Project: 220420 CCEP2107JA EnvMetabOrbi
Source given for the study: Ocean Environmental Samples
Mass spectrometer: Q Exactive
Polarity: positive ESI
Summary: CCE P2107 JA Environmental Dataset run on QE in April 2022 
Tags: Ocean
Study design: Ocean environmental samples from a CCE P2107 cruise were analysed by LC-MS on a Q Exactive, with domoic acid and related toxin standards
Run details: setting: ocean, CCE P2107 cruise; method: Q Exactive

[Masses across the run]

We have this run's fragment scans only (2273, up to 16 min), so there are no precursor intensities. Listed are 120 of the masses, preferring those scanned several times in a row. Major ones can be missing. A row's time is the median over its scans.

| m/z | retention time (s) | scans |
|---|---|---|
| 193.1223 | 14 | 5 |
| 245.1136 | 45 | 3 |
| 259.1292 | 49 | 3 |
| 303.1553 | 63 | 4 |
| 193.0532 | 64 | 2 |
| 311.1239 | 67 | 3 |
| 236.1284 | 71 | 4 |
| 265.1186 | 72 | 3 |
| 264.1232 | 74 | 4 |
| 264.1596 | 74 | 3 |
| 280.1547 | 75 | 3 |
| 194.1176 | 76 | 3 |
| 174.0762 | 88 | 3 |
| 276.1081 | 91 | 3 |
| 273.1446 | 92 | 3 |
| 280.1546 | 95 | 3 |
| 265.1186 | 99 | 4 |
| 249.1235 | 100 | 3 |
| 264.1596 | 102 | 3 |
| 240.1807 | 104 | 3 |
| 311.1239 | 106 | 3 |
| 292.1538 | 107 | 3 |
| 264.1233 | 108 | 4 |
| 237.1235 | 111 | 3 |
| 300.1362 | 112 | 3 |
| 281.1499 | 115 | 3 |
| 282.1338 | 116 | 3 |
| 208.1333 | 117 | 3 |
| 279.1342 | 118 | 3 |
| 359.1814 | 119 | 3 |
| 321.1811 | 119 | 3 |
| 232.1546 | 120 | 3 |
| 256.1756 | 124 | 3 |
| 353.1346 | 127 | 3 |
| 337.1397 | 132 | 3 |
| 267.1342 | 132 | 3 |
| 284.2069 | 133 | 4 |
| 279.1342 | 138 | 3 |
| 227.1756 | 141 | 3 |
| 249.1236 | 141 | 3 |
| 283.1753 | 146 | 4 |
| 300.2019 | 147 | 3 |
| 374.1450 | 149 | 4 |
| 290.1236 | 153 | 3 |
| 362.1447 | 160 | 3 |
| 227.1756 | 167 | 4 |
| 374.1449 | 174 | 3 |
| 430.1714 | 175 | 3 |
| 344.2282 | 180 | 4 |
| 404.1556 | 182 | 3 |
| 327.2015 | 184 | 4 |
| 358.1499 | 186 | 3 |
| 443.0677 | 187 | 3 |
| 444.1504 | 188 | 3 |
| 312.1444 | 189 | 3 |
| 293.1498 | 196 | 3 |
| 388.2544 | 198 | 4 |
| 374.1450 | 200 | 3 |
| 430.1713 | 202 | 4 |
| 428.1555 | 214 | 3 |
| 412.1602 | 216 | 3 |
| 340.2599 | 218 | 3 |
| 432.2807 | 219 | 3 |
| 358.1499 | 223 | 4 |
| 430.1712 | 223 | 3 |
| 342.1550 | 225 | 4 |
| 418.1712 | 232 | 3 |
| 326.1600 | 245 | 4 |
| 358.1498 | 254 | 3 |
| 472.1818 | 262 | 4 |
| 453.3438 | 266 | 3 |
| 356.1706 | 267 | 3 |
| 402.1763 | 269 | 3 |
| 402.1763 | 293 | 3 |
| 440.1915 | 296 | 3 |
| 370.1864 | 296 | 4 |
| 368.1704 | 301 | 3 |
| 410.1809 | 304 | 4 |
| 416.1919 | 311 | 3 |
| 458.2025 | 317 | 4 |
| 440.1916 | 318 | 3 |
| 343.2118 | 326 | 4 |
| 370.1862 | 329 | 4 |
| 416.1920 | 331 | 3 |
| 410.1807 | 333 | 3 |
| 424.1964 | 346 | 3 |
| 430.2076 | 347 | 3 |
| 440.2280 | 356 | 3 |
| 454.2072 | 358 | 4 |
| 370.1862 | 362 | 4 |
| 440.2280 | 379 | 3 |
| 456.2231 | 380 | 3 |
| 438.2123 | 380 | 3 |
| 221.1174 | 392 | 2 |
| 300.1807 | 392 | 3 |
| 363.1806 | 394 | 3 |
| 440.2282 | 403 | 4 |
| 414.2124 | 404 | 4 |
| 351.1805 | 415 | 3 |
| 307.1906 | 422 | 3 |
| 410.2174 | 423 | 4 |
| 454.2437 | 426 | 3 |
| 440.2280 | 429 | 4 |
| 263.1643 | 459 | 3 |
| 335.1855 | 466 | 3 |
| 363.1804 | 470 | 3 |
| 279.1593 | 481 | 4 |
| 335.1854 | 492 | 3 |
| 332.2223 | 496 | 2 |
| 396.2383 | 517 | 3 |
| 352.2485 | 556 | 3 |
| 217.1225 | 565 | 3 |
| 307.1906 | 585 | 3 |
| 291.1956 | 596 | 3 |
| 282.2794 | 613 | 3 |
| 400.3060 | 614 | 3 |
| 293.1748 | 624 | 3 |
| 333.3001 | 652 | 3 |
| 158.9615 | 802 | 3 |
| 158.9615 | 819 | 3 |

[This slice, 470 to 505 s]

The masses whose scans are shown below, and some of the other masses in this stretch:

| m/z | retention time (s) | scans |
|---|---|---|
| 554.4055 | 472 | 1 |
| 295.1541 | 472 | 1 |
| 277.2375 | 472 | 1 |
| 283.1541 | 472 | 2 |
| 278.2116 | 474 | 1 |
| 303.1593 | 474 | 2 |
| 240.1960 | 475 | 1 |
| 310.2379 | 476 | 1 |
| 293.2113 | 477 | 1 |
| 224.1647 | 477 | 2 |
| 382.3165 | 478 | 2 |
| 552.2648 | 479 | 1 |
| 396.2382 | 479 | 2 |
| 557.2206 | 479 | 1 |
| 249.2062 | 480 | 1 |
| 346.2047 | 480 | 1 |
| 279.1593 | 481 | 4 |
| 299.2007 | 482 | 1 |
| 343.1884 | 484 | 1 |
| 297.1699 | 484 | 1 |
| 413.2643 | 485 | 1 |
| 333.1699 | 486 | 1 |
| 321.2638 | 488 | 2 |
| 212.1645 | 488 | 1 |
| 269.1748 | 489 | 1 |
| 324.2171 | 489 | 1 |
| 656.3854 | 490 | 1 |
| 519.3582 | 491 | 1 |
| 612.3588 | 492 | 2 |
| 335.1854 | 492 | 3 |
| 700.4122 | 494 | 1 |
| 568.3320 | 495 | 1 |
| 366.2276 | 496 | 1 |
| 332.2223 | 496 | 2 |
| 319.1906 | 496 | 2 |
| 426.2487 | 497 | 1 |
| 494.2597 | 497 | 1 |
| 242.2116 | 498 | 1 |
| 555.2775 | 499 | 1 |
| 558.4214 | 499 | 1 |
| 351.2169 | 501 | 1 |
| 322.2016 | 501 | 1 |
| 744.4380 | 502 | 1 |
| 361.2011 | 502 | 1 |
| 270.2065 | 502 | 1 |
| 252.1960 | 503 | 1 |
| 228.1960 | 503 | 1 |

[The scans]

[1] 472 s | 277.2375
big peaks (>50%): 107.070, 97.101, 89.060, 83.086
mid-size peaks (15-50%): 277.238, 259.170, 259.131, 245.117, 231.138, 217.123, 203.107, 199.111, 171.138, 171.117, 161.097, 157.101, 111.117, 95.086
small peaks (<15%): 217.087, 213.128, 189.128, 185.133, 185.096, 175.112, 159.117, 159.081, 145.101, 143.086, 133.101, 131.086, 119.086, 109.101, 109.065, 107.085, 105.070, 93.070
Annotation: C15H33O4+; most likely C15H32O4 as [M+H]+. No structure assigned. Confidence 0.99.
Peaks:
- 277.238 = C15H33O4+ (precursor)
- 119.086 = C9H11+
- 111.117 = C8H15+
- 109.101 = C8H13+
- 109.065 = C7H9O+
- 107.085 = C8H11+
- 107.070 = C4H11O3+
- 105.070 = C8H9+
- 97.101 = C7H13+
- 95.086 = C7H11+
- 93.070 = C7H9+
- 83.086 = C6H11+
Ranked candidates for C15H32O4 [M+H]+:
- 0.09 1-[2-(2-hydroxyethoxy)ethoxy]undecan-2-ol, CCCCCCCCCC(O)COCCOCCO
- 0.05 OCCCCCCCCCCCOCCOCCO (in silico)
- 0.86 other

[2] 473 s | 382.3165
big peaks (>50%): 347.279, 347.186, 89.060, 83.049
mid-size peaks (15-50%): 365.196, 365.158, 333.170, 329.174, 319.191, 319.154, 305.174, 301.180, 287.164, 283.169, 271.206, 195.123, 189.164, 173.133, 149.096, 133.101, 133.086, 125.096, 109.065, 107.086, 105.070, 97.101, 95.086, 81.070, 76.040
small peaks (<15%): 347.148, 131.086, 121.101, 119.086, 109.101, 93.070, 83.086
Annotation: C19H44NO6+; most likely C19H40O6 as [M+NH4]+. No structure assigned. This scan alone may not settle the call. Confidence 0.91.
Peaks:
- 347.279 = C19H39O5+ (loss of H2O + NH3)
- 195.123 = C8H19O5+
- 189.164 = C14H21+
- 173.133 = C13H17+
- 149.096 = C10H13O+
- 131.086 = C10H11+
- 125.096 = C8H13O+
- 119.086 = C9H11+
- 109.101 = C8H13+
- 109.065 = C7H9O+
- 107.086 = C8H11+
- 105.070 = C8H9+
- 97.101 = C7H13+
- 95.086 = C7H11+
- 93.070 = C7H9+
- 89.060 = C4H9O2+
- 83.086 = C6H11+
- 83.049 = C5H7O+
- 81.070 = C6H9+
Ranked candidates for C19H40O6 [M+NH4]+:
- 0.12 CCCCCCCCCC(O)COCCOCCOCCOCCO
- 0.04 OCCCCCCCCCCCOCCOCCOCCOCCO (in silico)
- 0.84 other

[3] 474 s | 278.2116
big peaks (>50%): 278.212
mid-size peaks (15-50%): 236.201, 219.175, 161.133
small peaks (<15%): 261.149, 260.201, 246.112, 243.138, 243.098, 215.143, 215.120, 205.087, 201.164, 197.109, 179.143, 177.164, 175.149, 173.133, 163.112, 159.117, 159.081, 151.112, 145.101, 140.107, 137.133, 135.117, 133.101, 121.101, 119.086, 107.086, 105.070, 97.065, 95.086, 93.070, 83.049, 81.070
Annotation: C17H28NO2+; most likely C17H27NO2 as [M+H]+. No structure assigned. Confidence 0.90.
Peaks:
- 278.212 = C17H28NO2+ (precursor)
- 260.201 = C17H26NO+ (loss of H2O)
- 236.201 = C15H26NO+ (loss of C2H2O)
- 219.175 = C15H23O+ (loss of C2H5NO)
- 215.143 = C15H19O+
- 201.164 = C15H21+ (loss of C2H7NO2)
- 179.143 = C12H19O+ (loss of C5H9NO)
- 177.164 = C13H21+
- 175.149 = C13H19+
- 173.133 = C13H17+
- 163.112 = C11H15O+
- 161.133 = C12H17+
- 159.117 = C12H15+
- 151.112 = C10H15O+
- 145.101 = C11H13+
- 140.107 = C8H14NO+
- 137.133 = C10H17+
- 135.117 = C10H15+
- 119.086 = C9H11+
- 107.086 = C8H11+
- 105.070 = C8H9+
- 97.065 = C6H9O+
- 95.086 = C7H11+
- 93.070 = C7H9+
- 83.049 = C5H7O+
- 81.070 = C6H9+

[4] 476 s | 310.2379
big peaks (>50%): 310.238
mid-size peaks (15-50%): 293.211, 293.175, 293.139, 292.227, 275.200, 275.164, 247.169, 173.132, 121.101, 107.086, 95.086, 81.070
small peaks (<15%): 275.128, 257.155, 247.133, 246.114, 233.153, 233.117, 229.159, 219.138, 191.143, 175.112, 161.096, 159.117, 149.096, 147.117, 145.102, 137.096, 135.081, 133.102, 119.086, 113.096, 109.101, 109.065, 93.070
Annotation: Composition C18H32NO3+; not identified further. Confidence 1.00.
Peaks:
- 310.238 = C18H32NO3+ (precursor)
- 293.211 = C18H29O3+ (loss of NH3)
- 292.227 = C18H30NO2+ (loss of H2O)
- 275.200 = C18H27O2+ (loss of H2O + NH3)
- 247.169 = C16H23O2+
- 233.153 = C15H21O2+
- 229.159 = C16H21O+
- 191.143 = C13H19O+
- 161.096 = C11H13O+
- 159.117 = C12H15+
- 149.096 = C10H13O+
- 147.117 = C11H15+
- 145.102 = C11H13+
- 137.096 = C9H13O+
- 135.081 = C9H11O+
- 119.086 = C9H11+
- 113.096 = C7H13O+
- 109.101 = C8H13+
- 109.065 = C7H9O+
- 107.086 = C8H11+
- 95.086 = C7H11+
- 93.070 = C7H9+
- 81.070 = C6H9+

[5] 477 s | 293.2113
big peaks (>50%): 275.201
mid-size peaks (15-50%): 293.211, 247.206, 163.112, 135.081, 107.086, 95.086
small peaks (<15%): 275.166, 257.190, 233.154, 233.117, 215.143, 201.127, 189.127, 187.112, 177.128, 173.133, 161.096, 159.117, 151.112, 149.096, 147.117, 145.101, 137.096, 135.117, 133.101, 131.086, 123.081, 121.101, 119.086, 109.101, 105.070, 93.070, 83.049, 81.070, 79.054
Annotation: Composition C18H29O3+; not identified further. Confidence 1.00.
Peaks:
- 293.211 = C18H29O3+ (precursor)
- 275.201 = C18H27O2+ (loss of H2O)
- 257.190 = C18H25O+ (loss of 2 H2O)
- 247.206 = C17H27O+ (loss of CH2O2)
- 233.154 = C15H21O2+ (loss of C3H8O)
- 215.143 = C15H19O+
- 189.127 = C13H17O+
- 177.128 = C12H17O+
- 173.133 = C13H17+
- 163.112 = C11H15O+
- 161.096 = C11H13O+
- 159.117 = C12H15+
- 151.112 = C10H15O+
- 149.096 = C10H13O+
- 147.117 = C11H15+
- 145.101 = C11H13+
- 137.096 = C9H13O+
- 135.117 = C10H15+
- 135.081 = C9H11O+
- 131.086 = C10H11+
- 123.081 = C8H11O+
- 119.086 = C9H11+
- 109.101 = C8H13+
- 107.086 = C8H11+
- 105.070 = C8H9+
- 95.086 = C7H11+
- 93.070 = C7H9+
- 83.049 = C5H7O+
- 81.070 = C6H9+
- 79.054 = C6H7+

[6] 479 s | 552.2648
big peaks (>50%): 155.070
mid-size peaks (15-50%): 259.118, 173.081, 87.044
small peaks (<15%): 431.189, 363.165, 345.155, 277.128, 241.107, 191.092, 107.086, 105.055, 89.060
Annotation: Likely CC(O)CC(=O)OC(C)CC(=O)OC(C)CC(=O)OC(C)CC(=O)OC(C)CC(=O)OC(C)CC(=O)O (C24H38O13, [M+NH4]+). Confidence 0.76.
Peaks:
- 363.165 = C16H27O9+
- 345.155 = C16H25O8+
- 277.128 = C12H21O7+
- 259.118 = C12H19O6+
- 241.107 = C12H17O5+
- 191.092 = C8H15O5+
- 173.081 = C8H13O4+
- 155.070 = C8H11O3+
- 105.055 = C4H9O3+
- 87.044 = C4H7O2+
Ranked candidates for C24H38O13 [M+NH4]+:
- 0.76 CC(O)CC(=O)OC(C)CC(=O)OC(C)CC(=O)OC(C)CC(=O)OC(C)CC(=O)OC(C)CC(=O)O
- 0.24 other

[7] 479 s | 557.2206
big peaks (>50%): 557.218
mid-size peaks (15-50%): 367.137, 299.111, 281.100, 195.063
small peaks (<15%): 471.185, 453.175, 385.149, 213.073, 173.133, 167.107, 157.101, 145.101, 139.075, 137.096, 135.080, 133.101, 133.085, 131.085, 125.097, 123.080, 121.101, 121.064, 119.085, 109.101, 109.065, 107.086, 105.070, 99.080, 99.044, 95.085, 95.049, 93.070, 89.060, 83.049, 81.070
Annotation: Appears at about the same time as scan 6, and the two masses fit one molecule, C24H38O13, as [M+NH4]+ there and [M+Na]+ here. Likely CC(O)CC(=O)OC(C)CC(=O)OC(C)CC(=O)OC(C)CC(=O)OC(C)CC(=O)OC(C)CC(=O)O (C24H38O13, [M+Na]+). Confidence 0.76. Likely class: Carboxylic acids and derivatives.
Peaks:
- 557.218 = C24H38NaO13+ (precursor)
- 471.185 = C20H32NaO11+ (loss of C4H6O2)
- 385.149 = C18H25O9+
- 367.137 = C16H24NaO8+
- 299.111 = C12H20NaO7+
- 281.100 = C12H18NaO6+
- 213.073 = C8H14NaO5+
- 195.063 = C8H12NaO4+
- 173.133 = C13H17+
- 167.107 = C10H15O2+
- 157.101 = C12H13+
- 145.101 = C11H13+
- 139.075 = C8H11O2+
- 137.096 = C9H13O+
- 135.080 = C9H11O+
- 131.085 = C10H11+
- 125.097 = C8H13O+
- 123.080 = C8H11O+
- 121.064 = C8H9O+
- 119.085 = C9H11+
- 109.101 = C8H13+
- 109.065 = C7H9O+
- 107.086 = C8H11+
- 105.070 = C8H9+
- 99.080 = C6H11O+
- 99.044 = C5H7O2+
- 95.085 = C7H11+
- 95.049 = C6H7O+
- 93.070 = C7H9+
- 89.060 = C4H9O2+
- 83.049 = C5H7O+
- 81.070 = C6H9+
Ranked candidates for C24H38O13 [M+Na]+:
- 0.76 CC(O)CC(=O)OC(C)CC(=O)OC(C)CC(=O)OC(C)CC(=O)OC(C)CC(=O)OC(C)CC(=O)O
- 0.24 other

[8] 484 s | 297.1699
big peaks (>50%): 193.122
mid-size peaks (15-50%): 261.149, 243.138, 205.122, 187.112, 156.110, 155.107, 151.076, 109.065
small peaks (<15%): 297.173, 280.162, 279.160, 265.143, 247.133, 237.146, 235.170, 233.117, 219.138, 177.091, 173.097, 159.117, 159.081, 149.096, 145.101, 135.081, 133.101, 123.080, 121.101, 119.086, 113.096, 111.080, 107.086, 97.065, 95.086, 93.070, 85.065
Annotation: Composition C16H25O5+; not identified further. Confidence 1.00.
Peaks:
- 297.173 = C16H25O5+ (precursor)
- 279.160 = C16H23O4+ (loss of H2O)
- 265.143 = C15H21O4+ (loss of CH4O)
- 261.149 = C16H21O3+ (loss of 2 H2O)
- 247.133 = C15H19O3+
- 243.138 = C16H19O2+ (loss of 3 H2O)
- 235.170 = C15H23O2+ (loss of CH2O3)
- 233.117 = C14H17O3+
- 219.138 = C14H19O2+ (loss of C2H6O3)
- 205.122 = C13H17O2+ (loss of C3H8O3)
- 193.122 = C12H17O2+
- 187.112 = C13H15O+
- 177.091 = C11H13O2+
- 159.117 = C12H15+
- 159.081 = C11H11O+
- 155.107 = C9H15O2+
- 151.076 = C9H11O2+
- 149.096 = C10H13O+
- 145.101 = C11H13+
- 135.081 = C9H11O+
- 123.080 = C8H11O+
- 119.086 = C9H11+
- 113.096 = C7H13O+
- 111.080 = C7H11O+
- 109.065 = C7H9O+
- 107.086 = C8H11+
- 97.065 = C6H9O+
- 95.086 = C7H11+
- 93.070 = C7H9+
- 85.065 = C5H9O+

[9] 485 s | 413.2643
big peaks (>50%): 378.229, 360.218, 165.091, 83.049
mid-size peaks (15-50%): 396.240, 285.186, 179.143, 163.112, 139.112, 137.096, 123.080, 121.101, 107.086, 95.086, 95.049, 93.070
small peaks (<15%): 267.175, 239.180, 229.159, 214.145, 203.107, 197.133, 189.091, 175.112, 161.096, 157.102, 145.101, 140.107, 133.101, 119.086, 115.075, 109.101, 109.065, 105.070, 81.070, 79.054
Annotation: Composition C21H37N2O6+; not identified further. Confidence 0.97.
Peaks:
- 378.229 = C21H32NO5+ (loss of H2O + NH3)
- 360.218 = C21H30NO4+ (loss of 2 H2O + NH3)
- 285.186 = C19H25O2+
- 267.175 = C19H23O+
- 239.180 = C18H23+
- 214.145 = C11H20NO3+
- 203.107 = C13H15O2+
- 197.133 = C15H17+
- 189.091 = C12H13O2+
- 179.143 = C12H19O+
- 175.112 = C12H15O+
- 165.091 = C10H13O2+
- 163.112 = C11H15O+
- 161.096 = C11H13O+
- 157.102 = C12H13+
- 145.101 = C11H13+
- 140.107 = C8H14NO+
- 139.112 = C9H15O+
- 137.096 = C9H13O+
- 123.080 = C8H11O+
- 119.086 = C9H11+
- 115.075 = C6H11O2+
- 109.101 = C8H13+
- 109.065 = C7H9O+
- 107.086 = C8H11+
- 105.070 = C8H9+
- 95.086 = C7H11+
- 95.049 = C6H7O+
- 93.070 = C7H9+
- 83.049 = C5H7O+
- 81.070 = C6H9+
- 79.054 = C6H7+

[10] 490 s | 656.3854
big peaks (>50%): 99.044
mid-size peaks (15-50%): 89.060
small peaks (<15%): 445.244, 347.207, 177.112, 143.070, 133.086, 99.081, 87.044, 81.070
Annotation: C30H58NO14+; most likely C30H54O14 as [M+NH4]+. No structure assigned. Confidence 0.98. Likely class: Carboxylic acids and derivatives.
Peaks:
- 347.207 = C17H31O7+
- 177.112 = C8H17O4+
- 99.081 = C6H11O+
- 99.044 = C5H7O2+
- 89.060 = C4H9O2+
- 87.044 = C4H7O2+
- 81.070 = C6H9+

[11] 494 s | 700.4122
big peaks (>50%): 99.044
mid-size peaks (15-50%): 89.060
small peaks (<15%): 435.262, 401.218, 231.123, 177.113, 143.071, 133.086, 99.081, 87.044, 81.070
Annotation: C32H62NO15+; most likely C32H58O15 as [M+NH4]+. No structure assigned. Confidence 0.99.
Peaks:
- 143.071 = C7H11O3+
- 99.081 = C6H11O+
- 99.044 = C5H7O2+
- 89.060 = C4H9O2+
- 87.044 = C4H7O2+

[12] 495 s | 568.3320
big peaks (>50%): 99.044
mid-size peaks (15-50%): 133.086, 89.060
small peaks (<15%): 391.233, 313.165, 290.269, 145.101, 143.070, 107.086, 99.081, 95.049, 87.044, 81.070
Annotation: C26H50NO12+; most likely C26H46O12 as [M+NH4]+. No structure assigned. Confidence 0.92.
Peaks:
- 391.233 = C19H35O8+
- 290.269 = C16H36NO3+
- 143.070 = C7H11O3+
- 99.081 = C6H11O+
- 99.044 = C5H7O2+
- 89.060 = C4H9O2+
- 81.070 = C6H9+

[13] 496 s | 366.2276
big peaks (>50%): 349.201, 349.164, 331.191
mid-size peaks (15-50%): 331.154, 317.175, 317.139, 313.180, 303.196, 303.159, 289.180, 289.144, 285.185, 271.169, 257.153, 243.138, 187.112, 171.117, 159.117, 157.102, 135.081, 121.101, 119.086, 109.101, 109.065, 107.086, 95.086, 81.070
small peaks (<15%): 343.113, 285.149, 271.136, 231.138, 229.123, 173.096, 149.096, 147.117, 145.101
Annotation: C20H32NO5+; most likely C20H28O5 as [M+NH4]+. No structure assigned. Confidence 0.97.
Peaks:
- 349.201 = C20H29O5+ (loss of NH3)
- 331.191 = C20H27O4+ (loss of H2O + NH3)
- 317.175 = C19H25O4+
- 313.180 = C20H25O3+ (loss of 2 H2O + NH3)
- 303.196 = C19H27O3+ (loss of CH5NO2)
- 303.159 = C18H23O4+
- 289.180 = C18H25O3+ (loss of C2H7NO2)
- 289.144 = C17H21O4+
- 285.185 = C19H25O2+
- 285.149 = C18H21O3+
- 271.169 = C18H23O2+
- 257.153 = C17H21O2+
- 231.138 = C15H19O2+
- 187.112 = C13H15O+
- 173.096 = C12H13O+
- 171.117 = C13H15+
- 159.117 = C12H15+
- 157.102 = C12H13+
- 149.096 = C10H13O+
- 147.117 = C11H15+
- 145.101 = C11H13+
- 135.081 = C9H11O+
- 119.086 = C9H11+
- 109.101 = C8H13+
- 109.065 = C7H9O+
- 107.086 = C8H11+
- 95.086 = C7H11+
- 81.070 = C6H9+

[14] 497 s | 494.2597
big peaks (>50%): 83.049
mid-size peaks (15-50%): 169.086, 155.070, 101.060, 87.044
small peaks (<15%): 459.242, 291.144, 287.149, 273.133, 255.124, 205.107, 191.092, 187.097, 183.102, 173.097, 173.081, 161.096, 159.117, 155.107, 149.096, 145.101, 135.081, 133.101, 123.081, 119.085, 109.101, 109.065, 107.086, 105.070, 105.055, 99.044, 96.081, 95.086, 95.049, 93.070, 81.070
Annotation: C22H40NO11+; most likely C22H36O11 as [M+NH4]+. No structure assigned. Confidence 0.98.
Peaks:
- 273.133 = C13H21O6+
- 205.107 = C9H17O5+
- 187.097 = C9H15O4+
- 173.081 = C8H13O4+
- 169.086 = C9H13O3+
- 155.070 = C8H11O3+
- 101.060 = C5H9O2+
- 99.044 = C5H7O2+
- 87.044 = C4H7O2+
- 83.049 = C5H7O+

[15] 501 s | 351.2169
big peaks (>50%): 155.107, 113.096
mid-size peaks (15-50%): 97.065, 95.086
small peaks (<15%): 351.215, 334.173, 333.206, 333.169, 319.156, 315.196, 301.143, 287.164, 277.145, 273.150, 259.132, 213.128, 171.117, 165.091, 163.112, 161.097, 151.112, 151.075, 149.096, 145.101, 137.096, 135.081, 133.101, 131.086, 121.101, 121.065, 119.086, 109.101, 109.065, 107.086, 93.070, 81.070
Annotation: Composition C20H31O5+; not identified further. Confidence 0.99.
Peaks:
- 351.215 = C20H31O5+ (precursor)
- 333.206 = C20H29O4+ (loss of H2O)
- 315.196 = C20H27O3+ (loss of 2 H2O)
- 287.164 = C18H23O3+
- 273.150 = C17H21O3+
- 171.117 = C13H15+
- 165.091 = C10H13O2+
- 163.112 = C11H15O+
- 161.097 = C11H13O+
- 155.107 = C9H15O2+
- 151.112 = C10H15O+
- 151.075 = C9H11O2+
- 149.096 = C10H13O+
- 145.101 = C11H13+
- 137.096 = C9H13O+
- 135.081 = C9H11O+
- 131.086 = C10H11+
- 121.065 = C8H9O+
- 119.086 = C9H11+
- 113.096 = C7H13O+
- 109.101 = C8H13+
- 109.065 = C7H9O+
- 107.086 = C8H11+
- 97.065 = C6H9O+
- 95.086 = C7H11+
- 93.070 = C7H9+
- 81.070 = C6H9+

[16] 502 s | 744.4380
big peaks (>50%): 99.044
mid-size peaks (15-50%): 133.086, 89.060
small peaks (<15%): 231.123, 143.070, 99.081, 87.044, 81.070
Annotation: C34H66NO16+; most likely C34H62O16 as [M+NH4]+. No structure assigned. Confidence 0.99.
Peaks:
- 143.070 = C7H11O3+
- 99.044 = C5H7O2+
- 89.060 = C4H9O2+

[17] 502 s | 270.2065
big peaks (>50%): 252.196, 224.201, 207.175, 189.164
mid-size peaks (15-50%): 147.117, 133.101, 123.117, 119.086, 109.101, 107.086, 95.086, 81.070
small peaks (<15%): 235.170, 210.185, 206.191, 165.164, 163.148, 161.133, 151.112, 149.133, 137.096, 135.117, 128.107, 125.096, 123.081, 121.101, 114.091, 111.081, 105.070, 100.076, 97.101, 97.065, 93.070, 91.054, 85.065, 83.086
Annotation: Composition C15H28NO3+; not identified further. Confidence 1.00.
Peaks:
- 252.196 = C15H26NO2+ (loss of H2O)
- 235.170 = C15H23O2+ (loss of H2O + NH3)
- 224.201 = C14H26NO+ (loss of CH2O2)
- 210.185 = C13H24NO+ (loss of C2H4O2)
- 207.175 = C14H23O+ (loss of CH5NO2)
- 206.191 = C14H24N+ (loss of CH2O2 + H2O)
- 189.164 = C14H21+
- 165.164 = C12H21+
- 163.148 = C12H19+
- 161.133 = C12H17+
- 151.112 = C10H15O+
- 149.133 = C11H17+
- 147.117 = C11H15+
- 137.096 = C9H13O+
- 135.117 = C10H15+
- 128.107 = C7H14NO+
- 125.096 = C8H13O+
- 123.117 = C9H15+
- 123.081 = C8H11O+
- 119.086 = C9H11+
- 114.091 = C6H12NO+
- 111.081 = C7H11O+
- 109.101 = C8H13+
- 107.086 = C8H11+
- 105.070 = C8H9+
- 100.076 = C5H10NO+
- 97.101 = C7H13+
- 97.065 = C6H9O+
- 95.086 = C7H11+
- 93.070 = C7H9+
- 91.054 = C7H7+
- 85.065 = C5H9O+
- 83.086 = C6H11+
- 81.070 = C6H9+

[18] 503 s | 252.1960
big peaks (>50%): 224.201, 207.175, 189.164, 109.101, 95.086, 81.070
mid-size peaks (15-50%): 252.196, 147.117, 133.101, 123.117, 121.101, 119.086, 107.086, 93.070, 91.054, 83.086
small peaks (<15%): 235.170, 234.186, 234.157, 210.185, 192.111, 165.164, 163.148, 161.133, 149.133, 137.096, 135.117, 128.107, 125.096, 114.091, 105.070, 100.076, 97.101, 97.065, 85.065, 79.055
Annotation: Composition C15H26NO2+; not identified further. Confidence 0.97.
Peaks:
- 252.196 = C15H26NO2+ (precursor)
- 235.170 = C15H23O2+ (loss of NH3)
- 234.186 = C15H24NO+ (loss of H2O)
- 224.201 = C14H26NO+ (loss of CO)
- 210.185 = C13H24NO+ (loss of C2H2O)
- 207.175 = C14H23O+ (loss of CH3NO)
- 189.164 = C14H21+ (loss of CH5NO2)
- 165.164 = C12H21+ (loss of C3H5NO2)
- 163.148 = C12H19+ (loss of C3H7NO2)
- 161.133 = C12H17+ (loss of C3H9NO2)
- 149.133 = C11H17+
- 147.117 = C11H15+
- 137.096 = C9H13O+
- 135.117 = C10H15+
- 128.107 = C7H14NO+
- 125.096 = C8H13O+
- 123.117 = C9H15+
- 119.086 = C9H11+
- 114.091 = C6H12NO+
- 109.101 = C8H13+
- 107.086 = C8H11+
- 105.070 = C8H9+
- 100.076 = C5H10NO+
- 97.101 = C7H13+
- 97.065 = C6H9O+
- 95.086 = C7H11+
- 93.070 = C7H9+
- 91.054 = C7H7+
- 85.065 = C5H9O+
- 83.086 = C6H11+
- 81.070 = C6H9+
- 79.055 = C6H7+

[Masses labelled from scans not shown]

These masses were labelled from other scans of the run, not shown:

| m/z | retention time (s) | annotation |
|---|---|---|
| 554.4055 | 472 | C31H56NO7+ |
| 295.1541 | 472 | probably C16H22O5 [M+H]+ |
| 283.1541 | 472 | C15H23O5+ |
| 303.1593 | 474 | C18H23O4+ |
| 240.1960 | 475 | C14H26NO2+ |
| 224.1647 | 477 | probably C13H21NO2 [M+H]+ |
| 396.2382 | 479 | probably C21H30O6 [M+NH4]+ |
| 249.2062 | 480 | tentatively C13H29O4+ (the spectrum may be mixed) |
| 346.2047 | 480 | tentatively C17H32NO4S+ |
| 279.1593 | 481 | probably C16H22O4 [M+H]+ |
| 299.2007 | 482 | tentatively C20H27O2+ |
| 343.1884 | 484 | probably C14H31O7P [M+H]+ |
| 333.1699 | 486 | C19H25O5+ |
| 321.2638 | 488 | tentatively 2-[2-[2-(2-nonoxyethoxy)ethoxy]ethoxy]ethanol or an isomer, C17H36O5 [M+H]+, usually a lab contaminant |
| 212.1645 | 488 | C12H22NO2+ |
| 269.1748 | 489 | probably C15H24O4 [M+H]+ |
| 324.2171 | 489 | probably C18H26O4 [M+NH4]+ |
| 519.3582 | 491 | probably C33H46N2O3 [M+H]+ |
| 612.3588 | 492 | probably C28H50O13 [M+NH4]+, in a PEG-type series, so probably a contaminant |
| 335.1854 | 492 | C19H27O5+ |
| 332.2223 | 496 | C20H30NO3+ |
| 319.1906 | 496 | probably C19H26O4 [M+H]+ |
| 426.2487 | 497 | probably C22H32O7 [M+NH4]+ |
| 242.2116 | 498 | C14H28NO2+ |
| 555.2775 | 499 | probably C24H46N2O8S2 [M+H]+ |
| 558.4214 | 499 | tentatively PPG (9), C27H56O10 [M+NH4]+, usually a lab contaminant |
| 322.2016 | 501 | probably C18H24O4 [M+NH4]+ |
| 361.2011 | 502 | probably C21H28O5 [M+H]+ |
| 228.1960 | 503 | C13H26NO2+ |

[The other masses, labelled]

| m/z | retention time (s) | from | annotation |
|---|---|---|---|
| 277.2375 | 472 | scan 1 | probably C15H32O4 [M+H]+ |
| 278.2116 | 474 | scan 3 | probably C17H27NO2 [M+H]+ |
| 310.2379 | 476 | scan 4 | C18H32NO3+ |
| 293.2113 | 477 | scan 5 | C18H29O3+ |
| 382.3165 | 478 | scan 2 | probably C19H40O6 [M+NH4]+ |
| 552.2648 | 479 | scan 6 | likely CC(O)CC(=O)OC(C)CC(=O)OC(C)CC(=O)OC(C)CC(=O)OC(C)CC(=O)OC(C)CC(=O)O, C24H38O13 [M+NH4]+, usually a lab contaminant |
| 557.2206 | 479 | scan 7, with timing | probably [M+Na]+ of the molecule that gives 552.2648 (C24H38O13), usually a lab contaminant |
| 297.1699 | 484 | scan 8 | C16H25O5+ |
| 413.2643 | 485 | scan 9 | C21H37N2O6+ |
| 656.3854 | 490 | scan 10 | probably C30H54O14 [M+NH4]+, in a PEG-type series, so probably a contaminant |
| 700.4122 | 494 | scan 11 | probably C32H58O15 [M+NH4]+, in a PEG-type series, so probably a contaminant |
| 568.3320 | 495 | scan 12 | probably C26H46O12 [M+NH4]+, in a PEG-type series, so probably a contaminant |
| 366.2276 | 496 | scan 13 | probably C20H28O5 [M+NH4]+ |
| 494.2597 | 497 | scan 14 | probably C22H36O11 [M+NH4]+ |
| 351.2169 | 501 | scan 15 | C20H31O5+ |
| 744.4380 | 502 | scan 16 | probably C34H62O16 [M+NH4]+, in a PEG-type series, so probably a contaminant |
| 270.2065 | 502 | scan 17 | C15H28NO3+ |
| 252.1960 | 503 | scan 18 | C15H26NO2+ |

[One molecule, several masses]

- At 479 s, 2 masses probably come from one molecule, likely CC(O)CC(=O)OC(C)CC(=O)OC(C)CC(=O)OC(C)CC(=O)OC(C)CC(=O)OC(C)CC(=O)O (C24H38O13), usually a lab contaminant: 552.2648 [M+NH4]+ and 557.2206 [M+Na]+.